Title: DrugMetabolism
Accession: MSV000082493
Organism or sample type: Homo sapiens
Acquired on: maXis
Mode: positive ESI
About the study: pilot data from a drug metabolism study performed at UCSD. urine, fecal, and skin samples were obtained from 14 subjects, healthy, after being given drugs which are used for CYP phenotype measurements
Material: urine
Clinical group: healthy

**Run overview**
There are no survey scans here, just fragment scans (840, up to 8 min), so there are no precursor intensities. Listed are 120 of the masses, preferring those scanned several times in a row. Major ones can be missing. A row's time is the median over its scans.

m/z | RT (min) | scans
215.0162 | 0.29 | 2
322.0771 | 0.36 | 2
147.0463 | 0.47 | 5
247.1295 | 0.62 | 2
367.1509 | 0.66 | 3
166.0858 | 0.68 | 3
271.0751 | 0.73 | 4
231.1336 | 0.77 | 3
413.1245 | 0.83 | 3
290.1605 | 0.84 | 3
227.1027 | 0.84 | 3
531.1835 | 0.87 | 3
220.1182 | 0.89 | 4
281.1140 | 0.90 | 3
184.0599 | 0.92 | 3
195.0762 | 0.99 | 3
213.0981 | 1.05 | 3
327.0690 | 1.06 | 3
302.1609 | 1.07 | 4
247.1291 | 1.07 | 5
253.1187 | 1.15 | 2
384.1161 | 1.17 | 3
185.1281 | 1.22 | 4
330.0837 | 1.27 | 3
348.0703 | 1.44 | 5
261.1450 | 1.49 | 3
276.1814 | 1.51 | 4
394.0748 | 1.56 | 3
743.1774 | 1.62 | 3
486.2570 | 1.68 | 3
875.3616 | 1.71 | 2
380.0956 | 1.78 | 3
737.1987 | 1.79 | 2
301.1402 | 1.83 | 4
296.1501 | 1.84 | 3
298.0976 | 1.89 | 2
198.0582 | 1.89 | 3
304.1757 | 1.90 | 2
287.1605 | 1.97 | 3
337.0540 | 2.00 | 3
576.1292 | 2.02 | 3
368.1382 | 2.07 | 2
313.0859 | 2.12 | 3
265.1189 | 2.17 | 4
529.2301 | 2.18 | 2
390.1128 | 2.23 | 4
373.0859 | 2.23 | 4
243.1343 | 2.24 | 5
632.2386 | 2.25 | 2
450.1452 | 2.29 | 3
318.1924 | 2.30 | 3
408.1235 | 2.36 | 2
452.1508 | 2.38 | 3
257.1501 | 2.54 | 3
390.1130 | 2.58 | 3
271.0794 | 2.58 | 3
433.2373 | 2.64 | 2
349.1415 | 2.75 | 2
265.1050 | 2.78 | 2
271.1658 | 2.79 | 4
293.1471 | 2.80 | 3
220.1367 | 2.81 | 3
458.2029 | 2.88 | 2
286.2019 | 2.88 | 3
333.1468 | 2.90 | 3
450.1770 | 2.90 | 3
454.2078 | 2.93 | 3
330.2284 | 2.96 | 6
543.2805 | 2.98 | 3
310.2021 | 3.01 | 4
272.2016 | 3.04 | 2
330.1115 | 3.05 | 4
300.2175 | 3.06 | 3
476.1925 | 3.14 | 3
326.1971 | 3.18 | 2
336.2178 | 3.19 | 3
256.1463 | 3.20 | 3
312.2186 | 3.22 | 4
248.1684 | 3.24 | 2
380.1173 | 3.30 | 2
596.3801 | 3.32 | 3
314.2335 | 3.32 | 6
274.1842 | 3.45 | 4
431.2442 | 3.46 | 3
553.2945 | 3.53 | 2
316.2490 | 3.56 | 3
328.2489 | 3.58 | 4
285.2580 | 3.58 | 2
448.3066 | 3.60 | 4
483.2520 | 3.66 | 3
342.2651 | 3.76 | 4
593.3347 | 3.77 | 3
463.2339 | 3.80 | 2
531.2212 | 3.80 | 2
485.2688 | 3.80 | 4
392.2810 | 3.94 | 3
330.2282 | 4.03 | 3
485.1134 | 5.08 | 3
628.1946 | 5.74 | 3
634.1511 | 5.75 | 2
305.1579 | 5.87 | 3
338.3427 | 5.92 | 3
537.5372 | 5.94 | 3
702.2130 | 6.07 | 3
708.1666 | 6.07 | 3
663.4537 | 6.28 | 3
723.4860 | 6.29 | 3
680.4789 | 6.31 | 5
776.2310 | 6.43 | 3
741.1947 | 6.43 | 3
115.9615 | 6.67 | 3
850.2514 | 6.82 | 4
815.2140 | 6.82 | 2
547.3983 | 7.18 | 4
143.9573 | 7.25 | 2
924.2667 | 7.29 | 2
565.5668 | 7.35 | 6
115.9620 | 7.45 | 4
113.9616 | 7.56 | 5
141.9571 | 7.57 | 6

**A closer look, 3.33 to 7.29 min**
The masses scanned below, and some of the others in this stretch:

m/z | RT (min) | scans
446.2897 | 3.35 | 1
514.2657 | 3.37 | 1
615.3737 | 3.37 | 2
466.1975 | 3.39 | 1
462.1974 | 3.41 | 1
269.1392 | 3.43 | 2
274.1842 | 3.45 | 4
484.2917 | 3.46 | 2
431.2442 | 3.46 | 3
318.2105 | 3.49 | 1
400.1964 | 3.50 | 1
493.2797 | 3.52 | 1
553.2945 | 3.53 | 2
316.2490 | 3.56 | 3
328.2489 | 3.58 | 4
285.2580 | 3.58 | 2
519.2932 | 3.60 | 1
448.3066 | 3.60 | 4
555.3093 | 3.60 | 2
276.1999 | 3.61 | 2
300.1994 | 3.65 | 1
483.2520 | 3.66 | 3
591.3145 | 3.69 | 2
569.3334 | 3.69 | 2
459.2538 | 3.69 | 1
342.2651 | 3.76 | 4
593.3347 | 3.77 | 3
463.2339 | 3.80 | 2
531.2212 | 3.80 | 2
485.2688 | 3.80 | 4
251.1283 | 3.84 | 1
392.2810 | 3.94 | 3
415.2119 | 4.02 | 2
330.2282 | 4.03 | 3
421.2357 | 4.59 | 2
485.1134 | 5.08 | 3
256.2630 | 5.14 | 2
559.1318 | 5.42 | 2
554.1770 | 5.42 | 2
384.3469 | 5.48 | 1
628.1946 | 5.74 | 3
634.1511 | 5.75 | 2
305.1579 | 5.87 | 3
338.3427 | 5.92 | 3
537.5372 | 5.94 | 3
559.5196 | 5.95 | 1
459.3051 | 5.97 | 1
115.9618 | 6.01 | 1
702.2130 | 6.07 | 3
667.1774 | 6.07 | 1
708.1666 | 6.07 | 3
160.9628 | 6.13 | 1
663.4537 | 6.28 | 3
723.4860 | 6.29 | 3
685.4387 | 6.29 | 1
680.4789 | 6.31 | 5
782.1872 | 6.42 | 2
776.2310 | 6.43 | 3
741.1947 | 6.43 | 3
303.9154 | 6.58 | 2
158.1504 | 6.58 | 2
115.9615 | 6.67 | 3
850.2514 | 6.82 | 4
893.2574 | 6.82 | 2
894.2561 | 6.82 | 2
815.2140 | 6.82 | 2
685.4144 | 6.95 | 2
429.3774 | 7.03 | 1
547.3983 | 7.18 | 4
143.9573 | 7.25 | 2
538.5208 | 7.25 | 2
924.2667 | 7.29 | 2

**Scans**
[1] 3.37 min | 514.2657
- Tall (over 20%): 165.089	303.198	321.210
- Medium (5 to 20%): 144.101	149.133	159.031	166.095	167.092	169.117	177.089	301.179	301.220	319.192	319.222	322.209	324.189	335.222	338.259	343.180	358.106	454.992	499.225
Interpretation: Best ion formula, uncertain: C25H40NO10+.

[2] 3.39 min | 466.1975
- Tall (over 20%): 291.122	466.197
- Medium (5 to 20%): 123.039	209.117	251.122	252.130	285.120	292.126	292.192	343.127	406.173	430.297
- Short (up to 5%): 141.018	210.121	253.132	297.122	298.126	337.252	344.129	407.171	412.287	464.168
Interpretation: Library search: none. Tentative formulas, best first: C25H28N3O6+ 0.49. Neutral losses: C2H4O2 to 406.173.

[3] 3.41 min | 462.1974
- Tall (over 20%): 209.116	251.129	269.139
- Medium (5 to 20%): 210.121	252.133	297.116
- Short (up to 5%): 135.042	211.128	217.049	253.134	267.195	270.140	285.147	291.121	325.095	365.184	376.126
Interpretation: The ion is C20H32NO11+.
Peak formulas, by exact mass: 297.116: C11H21O9+ | 269.139: C17H19NO2+• | 251.129: C17H17NO+• | 209.116: C12H17O3+

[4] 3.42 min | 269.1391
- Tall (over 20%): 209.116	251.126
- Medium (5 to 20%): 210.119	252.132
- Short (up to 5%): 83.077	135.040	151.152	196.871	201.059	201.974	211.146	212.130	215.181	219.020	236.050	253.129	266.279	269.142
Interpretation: The ion is C14H21O5+. Another ion of the same compound would help confirm this.
Peak formulas, by exact mass: 251.126: C14H19O4+ (H2O lost) | 209.116: C12H17O3+ (C2H4O2 lost)

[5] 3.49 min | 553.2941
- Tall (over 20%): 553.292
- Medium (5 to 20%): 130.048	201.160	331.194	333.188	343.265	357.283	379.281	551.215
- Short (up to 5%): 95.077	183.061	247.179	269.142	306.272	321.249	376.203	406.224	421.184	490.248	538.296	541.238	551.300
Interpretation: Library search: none. Formula: undetermined. Fragments with one fitting formula: 130.048 C5H8NO3+.

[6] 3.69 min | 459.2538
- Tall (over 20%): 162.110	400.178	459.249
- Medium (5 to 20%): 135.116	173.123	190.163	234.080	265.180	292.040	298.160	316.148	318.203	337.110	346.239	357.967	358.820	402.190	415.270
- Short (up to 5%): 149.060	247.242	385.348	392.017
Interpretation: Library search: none. Formula: undetermined. Neutral losses: C3H9N to 400.178. Fragments with one fitting formula: 135.116 C10H15+.

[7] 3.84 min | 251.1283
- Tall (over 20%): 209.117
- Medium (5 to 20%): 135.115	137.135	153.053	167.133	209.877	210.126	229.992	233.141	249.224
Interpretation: The ion is C14H19O4+. This scan alone may not settle the call.

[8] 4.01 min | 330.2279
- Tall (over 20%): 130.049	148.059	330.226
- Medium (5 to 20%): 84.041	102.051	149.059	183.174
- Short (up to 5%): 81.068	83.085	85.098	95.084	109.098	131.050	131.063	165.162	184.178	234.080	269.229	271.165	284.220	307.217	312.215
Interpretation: [M+H]+ of C17H31NO5; probably glutamate dodecanoic acid, CCCCCCCCCCCC(=O)NC(CCC(=O)O)C(=O)O or a near isomer. Class: Carboxylic acids and derivatives.
Peak formulas, by exact mass: 330.226: C17H32NO5+ precursor | 148.059: C5H10NO4+ | 130.049: C5H8NO3+

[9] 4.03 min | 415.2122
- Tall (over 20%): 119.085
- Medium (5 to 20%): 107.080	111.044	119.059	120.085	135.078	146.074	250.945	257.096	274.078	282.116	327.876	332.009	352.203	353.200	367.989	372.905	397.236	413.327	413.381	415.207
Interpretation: The ion is C24H31O6+.
Possible structures for C24H30O6 [M+H]+ (probability): Austinoneol, C=C1C2(C)CC3=C(C)C4(C=CC(=O)OC4(C)C)CCC3(C)C1(C(=O)OC)C(=O)C2O, p=0.13 | something else, p=0.87
Peak formulas, by exact mass: 415.207: C24H31O6+ precursor | 119.085: C9H11+ | 111.044: C6H7O2+

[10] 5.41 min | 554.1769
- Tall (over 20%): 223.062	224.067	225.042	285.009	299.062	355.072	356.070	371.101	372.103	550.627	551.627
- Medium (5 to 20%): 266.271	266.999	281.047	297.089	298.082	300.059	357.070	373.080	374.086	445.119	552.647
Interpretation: Likely siloxane background ion. This scan alone may not settle the call.

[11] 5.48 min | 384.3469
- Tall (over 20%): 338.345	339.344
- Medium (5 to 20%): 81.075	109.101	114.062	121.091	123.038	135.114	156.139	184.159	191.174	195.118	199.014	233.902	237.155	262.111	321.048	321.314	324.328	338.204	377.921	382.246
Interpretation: Best ion formula, uncertain: C23H46NO3+. This scan alone may not settle the call.

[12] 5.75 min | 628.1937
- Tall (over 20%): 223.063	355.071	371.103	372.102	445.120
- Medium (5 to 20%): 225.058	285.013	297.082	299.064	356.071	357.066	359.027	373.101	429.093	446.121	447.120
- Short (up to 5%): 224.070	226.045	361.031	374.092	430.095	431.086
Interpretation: Likely siloxane background ion.

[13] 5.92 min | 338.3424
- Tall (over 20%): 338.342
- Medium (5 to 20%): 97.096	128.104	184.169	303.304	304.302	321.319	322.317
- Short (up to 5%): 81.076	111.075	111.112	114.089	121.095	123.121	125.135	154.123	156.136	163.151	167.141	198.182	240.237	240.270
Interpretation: The ion is C22H44NO+.

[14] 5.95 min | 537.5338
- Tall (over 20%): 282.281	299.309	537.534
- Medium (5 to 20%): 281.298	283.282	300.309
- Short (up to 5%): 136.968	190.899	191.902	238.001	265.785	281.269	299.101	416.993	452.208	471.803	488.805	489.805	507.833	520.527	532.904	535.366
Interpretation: Best ion formula, uncertain: C34H69N2O2+. This scan alone may not settle the call.

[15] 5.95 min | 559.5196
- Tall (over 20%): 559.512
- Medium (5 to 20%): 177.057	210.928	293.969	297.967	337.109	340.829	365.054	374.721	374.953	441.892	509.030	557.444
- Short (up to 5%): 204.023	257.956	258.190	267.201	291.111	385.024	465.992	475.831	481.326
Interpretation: Best ion formula, uncertain: C34H68N2NaO2+. Another ion of the same compound would help confirm this.

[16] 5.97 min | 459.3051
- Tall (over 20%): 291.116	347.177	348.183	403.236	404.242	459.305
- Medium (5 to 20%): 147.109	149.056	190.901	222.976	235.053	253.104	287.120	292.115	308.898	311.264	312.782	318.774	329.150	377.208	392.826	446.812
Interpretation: Best ion formula, uncertain: C28H44O3P+. This scan alone may not settle the call.

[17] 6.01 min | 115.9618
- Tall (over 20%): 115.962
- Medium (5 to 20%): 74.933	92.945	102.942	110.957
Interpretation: Likely inorganic or metal-containing ion. This scan alone may not settle the call.

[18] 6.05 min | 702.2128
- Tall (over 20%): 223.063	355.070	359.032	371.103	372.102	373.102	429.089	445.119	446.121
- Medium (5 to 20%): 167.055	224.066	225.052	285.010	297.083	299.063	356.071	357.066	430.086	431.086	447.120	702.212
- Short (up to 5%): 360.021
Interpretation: Likely siloxane background ion.

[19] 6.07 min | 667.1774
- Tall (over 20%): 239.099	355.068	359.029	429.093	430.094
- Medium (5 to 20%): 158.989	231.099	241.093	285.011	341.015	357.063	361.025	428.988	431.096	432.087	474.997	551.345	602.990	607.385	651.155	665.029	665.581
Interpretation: Likely siloxane background ion. This scan alone may not settle the call.

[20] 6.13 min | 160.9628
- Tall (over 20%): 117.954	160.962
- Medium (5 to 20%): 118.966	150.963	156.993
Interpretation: Likely inorganic or metal-containing ion.

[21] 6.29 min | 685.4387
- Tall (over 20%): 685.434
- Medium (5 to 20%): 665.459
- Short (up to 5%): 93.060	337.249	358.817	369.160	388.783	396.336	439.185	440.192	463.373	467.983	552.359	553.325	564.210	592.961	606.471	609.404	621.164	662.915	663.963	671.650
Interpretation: Best ion formula, uncertain: C42H63NaO4P+. Another ion of the same compound would help confirm this.

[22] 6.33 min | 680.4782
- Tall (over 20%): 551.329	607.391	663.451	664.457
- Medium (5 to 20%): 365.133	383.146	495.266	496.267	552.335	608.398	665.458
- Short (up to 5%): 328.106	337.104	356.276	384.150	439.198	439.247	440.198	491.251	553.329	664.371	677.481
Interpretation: [M+NH4]+ of C42H63O4P, probably Tris(2,4-di-tert-butylphenyl)phosphate, CC(C)(C)c1ccc(OP(=O)(Oc2ccc(C(C)(C)C)cc2C(C)(C)C)Oc2ccc(C(C)(C)C)cc2C(C)(C)C)c(C(C)(C)C)c1. Class: Organic phosphoric acids and derivatives. This scan alone may not settle the call.
Possible structures for C42H63O4P [M+NH4]+ (probability): Tris(2,4-di-tert-butylphenyl)phosphate, CC(C)(C)c1ccc(OP(=O)(Oc2ccc(C(C)(C)C)cc2C(C)(C)C)Oc2ccc(C(C)(C)C)cc2C(C)(C)C)c(C(C)(C)C)c1, p=0.75 | something else, p=0.25
Peak formulas, by exact mass: 664.457: C42H65O4P+• | 663.451: C42H64O4P+ (NH3 lost) | 439.198: C26H32O4P+

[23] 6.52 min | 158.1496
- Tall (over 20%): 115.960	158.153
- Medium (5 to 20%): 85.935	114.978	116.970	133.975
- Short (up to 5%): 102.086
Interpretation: Likely inorganic or metal-containing ion. This scan alone may not settle the call.

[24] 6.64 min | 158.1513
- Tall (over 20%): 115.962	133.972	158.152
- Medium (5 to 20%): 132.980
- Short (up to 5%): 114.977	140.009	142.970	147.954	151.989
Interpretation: Likely inorganic or metal-containing ion. This scan alone may not settle the call.

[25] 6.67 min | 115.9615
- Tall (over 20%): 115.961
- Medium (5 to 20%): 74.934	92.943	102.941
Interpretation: Likely inorganic or metal-containing ion.

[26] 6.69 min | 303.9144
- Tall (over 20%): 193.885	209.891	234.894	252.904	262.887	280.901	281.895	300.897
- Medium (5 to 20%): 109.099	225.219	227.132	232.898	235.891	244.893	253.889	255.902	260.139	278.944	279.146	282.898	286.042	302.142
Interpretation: Likely inorganic or metal-containing ion.

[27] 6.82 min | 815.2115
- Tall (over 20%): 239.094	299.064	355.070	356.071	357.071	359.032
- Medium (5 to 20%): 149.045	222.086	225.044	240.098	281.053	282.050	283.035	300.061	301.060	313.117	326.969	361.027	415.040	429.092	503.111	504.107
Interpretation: Likely siloxane background ion.

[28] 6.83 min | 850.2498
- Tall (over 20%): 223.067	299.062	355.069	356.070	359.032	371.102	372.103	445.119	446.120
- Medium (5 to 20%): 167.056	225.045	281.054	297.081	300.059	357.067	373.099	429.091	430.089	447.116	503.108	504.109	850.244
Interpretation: Likely siloxane background ion. This scan alone may not settle the call.

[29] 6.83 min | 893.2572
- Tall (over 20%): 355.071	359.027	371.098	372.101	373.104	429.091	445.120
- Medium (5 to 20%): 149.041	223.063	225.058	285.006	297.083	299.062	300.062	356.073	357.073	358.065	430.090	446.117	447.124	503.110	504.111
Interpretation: Likely siloxane background ion. This scan alone may not settle the call.

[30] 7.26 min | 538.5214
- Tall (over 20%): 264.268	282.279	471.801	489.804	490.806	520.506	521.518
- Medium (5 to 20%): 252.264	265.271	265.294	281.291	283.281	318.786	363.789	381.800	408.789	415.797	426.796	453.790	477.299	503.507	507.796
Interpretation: Cer 18:1;O2/16:0, C34H67NO3, [M+H]+; ceramide by its class-specific fragments. Double-bond positions are not determined.
Peak formulas, by exact mass: 520.506: C34H66NO2+ (H2O lost) | 264.268: C18H34N+

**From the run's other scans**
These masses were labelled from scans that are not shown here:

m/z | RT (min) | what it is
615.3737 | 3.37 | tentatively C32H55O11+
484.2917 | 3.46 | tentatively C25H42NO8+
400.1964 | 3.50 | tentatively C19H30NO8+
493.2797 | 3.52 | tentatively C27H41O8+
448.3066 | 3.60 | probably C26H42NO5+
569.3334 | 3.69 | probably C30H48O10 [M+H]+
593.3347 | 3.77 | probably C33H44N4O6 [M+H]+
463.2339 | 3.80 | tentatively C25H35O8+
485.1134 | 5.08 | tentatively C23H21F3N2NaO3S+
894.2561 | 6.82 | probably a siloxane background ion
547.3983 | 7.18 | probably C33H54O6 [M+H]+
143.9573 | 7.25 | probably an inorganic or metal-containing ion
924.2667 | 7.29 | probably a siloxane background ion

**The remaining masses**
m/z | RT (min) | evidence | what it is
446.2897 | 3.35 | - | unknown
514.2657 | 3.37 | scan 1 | tentatively C25H40NO10+
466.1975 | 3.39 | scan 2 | unknown
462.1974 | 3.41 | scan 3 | C20H32NO11+
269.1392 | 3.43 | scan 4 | probably C14H21O5+
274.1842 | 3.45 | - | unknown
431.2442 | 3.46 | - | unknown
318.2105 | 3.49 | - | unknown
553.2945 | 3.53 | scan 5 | unknown
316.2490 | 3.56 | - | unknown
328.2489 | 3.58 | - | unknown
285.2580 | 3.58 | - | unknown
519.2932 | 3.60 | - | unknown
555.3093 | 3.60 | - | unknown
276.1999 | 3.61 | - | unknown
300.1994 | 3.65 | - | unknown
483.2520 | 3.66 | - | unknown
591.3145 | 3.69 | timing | probably [M+Na]+ of the molecule that gives 569.3334 (C30H48O10)
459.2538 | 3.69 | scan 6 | unknown
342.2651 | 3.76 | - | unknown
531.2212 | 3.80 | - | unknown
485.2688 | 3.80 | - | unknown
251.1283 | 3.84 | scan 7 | probably C14H19O4+
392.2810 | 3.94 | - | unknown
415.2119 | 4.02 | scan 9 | C24H31O6+
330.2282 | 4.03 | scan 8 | likely glutamate dodecanoic acid or an isomer, C17H31NO5 [M+H]+
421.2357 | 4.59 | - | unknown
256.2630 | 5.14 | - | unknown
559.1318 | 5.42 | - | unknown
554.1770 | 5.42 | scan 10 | probably a siloxane background ion
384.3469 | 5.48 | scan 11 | tentatively C23H46NO3+
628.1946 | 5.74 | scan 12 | probably a siloxane background ion
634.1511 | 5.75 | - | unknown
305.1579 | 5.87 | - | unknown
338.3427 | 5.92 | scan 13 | probably C22H44NO+
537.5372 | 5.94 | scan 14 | tentatively C34H69N2O2+
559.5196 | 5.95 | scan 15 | tentatively C34H68N2NaO2+
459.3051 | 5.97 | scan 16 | tentatively C28H44O3P+
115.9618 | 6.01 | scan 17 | probably an inorganic or metal-containing ion
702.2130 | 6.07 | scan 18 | probably a siloxane background ion
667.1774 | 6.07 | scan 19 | probably a siloxane background ion
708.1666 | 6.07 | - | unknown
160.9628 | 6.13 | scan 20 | probably an inorganic or metal-containing ion
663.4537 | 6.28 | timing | probably [M+H]+ of the molecule that gives 680.4789 (likely Tris(2,4-di-tert-butylphenyl)phosphate), usually a lab contaminant
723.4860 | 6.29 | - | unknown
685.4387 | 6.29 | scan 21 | tentatively C42H63NaO4P+
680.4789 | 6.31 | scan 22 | likely Tris(2,4-di-tert-butylphenyl)phosphate, C42H63O4P [M+NH4]+, usually a lab contaminant
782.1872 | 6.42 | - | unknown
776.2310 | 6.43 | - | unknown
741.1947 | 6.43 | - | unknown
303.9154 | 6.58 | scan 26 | probably an inorganic or metal-containing ion
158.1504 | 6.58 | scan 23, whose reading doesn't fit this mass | unknown
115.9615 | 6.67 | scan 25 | probably an inorganic or metal-containing ion
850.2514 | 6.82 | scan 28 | probably a siloxane background ion
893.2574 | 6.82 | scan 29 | probably a siloxane background ion
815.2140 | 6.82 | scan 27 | probably a siloxane background ion
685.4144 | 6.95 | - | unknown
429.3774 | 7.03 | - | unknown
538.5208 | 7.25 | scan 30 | Cer 18:1;O2/16:0, C34H67NO3 [M+H]+

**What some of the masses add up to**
- At 3.69 min, 2 masses probably come from one molecule, C30H48O10: 569.3334 [M+H]+ and 591.3145 [M+Na]+.
- At 6.31 min, 2 masses probably come from one molecule, likely Tris(2,4-di-tert-butylphenyl)phosphate (C42H63O4P), usually a lab contaminant: 680.4789 [M+NH4]+ and 663.4537 [M+H]+.